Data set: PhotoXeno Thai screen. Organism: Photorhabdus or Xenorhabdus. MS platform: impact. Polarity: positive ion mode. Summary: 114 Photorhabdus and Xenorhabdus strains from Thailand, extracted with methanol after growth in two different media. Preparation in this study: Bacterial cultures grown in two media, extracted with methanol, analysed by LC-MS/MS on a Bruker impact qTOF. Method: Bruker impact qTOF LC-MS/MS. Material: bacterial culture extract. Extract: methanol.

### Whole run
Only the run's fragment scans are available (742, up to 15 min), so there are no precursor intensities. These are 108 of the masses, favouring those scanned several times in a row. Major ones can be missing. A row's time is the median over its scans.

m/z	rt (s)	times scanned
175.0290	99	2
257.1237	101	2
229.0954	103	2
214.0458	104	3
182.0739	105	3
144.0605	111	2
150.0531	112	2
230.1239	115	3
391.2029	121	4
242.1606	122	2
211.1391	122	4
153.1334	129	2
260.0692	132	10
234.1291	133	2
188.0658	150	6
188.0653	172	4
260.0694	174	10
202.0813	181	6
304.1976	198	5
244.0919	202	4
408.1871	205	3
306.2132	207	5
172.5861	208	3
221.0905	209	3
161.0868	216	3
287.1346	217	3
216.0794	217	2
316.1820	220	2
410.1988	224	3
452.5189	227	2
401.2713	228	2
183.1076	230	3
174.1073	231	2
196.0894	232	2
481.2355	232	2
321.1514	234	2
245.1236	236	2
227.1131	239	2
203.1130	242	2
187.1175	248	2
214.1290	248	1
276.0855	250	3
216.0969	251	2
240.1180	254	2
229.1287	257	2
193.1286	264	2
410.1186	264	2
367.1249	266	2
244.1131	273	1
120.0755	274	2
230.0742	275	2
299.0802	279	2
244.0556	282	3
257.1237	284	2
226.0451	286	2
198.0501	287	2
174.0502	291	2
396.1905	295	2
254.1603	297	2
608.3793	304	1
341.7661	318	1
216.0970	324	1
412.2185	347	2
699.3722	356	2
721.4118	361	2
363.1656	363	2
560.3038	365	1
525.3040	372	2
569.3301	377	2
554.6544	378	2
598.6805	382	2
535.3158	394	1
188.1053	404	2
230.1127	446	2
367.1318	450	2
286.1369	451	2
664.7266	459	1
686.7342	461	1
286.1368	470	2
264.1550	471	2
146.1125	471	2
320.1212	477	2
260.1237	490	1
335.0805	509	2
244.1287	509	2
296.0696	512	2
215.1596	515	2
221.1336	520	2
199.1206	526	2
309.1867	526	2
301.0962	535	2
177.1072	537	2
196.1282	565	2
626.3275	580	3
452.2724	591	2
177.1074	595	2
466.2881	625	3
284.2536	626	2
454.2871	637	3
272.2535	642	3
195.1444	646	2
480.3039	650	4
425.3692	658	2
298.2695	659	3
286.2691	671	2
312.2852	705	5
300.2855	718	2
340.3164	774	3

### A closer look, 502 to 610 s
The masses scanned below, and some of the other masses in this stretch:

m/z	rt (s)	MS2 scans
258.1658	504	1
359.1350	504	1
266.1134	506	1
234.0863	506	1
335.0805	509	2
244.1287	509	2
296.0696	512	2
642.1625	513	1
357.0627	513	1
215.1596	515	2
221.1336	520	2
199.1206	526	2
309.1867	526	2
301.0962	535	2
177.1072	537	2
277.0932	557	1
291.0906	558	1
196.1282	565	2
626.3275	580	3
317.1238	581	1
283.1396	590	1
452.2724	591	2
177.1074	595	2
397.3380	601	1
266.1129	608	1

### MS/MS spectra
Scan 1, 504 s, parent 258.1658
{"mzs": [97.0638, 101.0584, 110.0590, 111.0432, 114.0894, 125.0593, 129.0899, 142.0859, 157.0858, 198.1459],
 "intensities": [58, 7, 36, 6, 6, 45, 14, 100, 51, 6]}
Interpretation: Tentative composition C13H24NO4+. Estimated probability 0.64.
Peak formulas, by exact mass:
- 198.1459: C11H20NO2+ loss of C2H4O2
- 157.0858: C8H13O3+
- 142.0859: C7H12NO2+
- 129.0899: C7H13O2+
- 125.0593: C7H9O2+
- 114.0894: C6H12NO+
- 111.0432: C6H7O2+
- 110.0590: C6H8NO+
- 101.0584: C5H9O2+
- 97.0638: C6H9O+

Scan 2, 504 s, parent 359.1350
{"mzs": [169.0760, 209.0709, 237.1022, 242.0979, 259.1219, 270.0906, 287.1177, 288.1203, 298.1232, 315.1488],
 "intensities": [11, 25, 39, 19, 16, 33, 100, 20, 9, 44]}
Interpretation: Formula candidates: C19H20FN2O4+, score 0.46; C22H19N2O3+, score 0.29.

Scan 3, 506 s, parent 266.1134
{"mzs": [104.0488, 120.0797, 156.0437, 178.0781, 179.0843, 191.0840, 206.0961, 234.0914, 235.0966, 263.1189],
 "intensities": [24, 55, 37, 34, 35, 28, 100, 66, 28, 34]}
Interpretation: Tentative composition C15H17NNaO2+. This ion alone may not settle the call. Estimated probability 0.67.
Peak formulas, by exact mass:
- 206.0961: C15H12N+
- 179.0843: C14H11+
- 156.0437: C10H6NO+
- 104.0488: C7H6N+

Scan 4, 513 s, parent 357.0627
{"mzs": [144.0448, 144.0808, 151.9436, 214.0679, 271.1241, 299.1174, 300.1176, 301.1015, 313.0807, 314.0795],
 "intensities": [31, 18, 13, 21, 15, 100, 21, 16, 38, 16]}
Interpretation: Tentative composition C19H14N2NaO2S+. This ion alone may not settle the call. Much of the strong signal is not assigned to this ion.

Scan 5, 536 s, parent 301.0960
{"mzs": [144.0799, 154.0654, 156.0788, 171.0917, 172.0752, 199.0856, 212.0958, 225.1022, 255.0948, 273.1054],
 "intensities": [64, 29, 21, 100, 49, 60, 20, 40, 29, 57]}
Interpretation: Formula candidates: C16H14FN2O3+, score 0.67; C16H17N2O2S+, score 0.11.

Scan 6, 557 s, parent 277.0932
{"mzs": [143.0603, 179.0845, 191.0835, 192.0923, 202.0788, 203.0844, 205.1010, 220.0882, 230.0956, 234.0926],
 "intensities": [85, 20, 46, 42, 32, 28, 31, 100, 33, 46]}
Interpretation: Not annotated.

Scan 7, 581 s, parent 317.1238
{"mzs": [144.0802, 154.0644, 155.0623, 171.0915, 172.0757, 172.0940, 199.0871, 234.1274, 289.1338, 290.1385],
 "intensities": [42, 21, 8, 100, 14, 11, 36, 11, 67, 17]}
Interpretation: Formula candidates: C12H21N4O4S+, score 0.09.

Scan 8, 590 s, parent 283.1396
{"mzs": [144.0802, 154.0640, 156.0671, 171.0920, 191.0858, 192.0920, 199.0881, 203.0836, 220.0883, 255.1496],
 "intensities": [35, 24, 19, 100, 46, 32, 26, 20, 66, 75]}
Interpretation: Tentative composition C17H19N2O2+. Estimated probability 0.64.
Peak formulas, by exact mass:
- 255.1496: C16H19N2O+ loss of CO
- 203.0836: C16H11+
- 191.0858: C15H11+ loss of C2H8N2O2
- 171.0920: C11H11N2+
- 154.0640: C11H8N+

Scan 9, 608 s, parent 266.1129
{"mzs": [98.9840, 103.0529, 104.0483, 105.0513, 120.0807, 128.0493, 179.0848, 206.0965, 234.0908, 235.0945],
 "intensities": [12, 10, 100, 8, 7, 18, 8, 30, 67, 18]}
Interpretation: Formula candidates: C17H16NO2+, score 0.19.

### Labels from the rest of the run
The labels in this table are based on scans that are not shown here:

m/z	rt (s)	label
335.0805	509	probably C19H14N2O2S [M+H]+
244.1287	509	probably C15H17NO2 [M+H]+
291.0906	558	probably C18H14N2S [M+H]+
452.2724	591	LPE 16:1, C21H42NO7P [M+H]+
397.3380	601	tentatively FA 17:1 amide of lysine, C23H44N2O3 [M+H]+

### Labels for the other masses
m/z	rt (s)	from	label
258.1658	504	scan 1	tentatively C13H24NO4+
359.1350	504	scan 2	no label
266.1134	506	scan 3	tentatively C15H17NNaO2+
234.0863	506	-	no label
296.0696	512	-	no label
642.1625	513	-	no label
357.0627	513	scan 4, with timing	probably [M+Na]+ of the molecule that gives 335.0805 (C19H14N2O2S)
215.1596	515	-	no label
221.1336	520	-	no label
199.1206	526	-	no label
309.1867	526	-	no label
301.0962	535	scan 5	no label
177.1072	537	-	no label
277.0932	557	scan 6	no label
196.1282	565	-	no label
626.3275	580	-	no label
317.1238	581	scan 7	no label
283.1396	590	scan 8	tentatively C17H19N2O2+
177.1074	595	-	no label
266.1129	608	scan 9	no label

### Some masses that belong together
- At 509 s, 2 masses probably come from one molecule, C19H14N2O2S: 335.0805 [M+H]+ and 357.0627 [M+Na]+.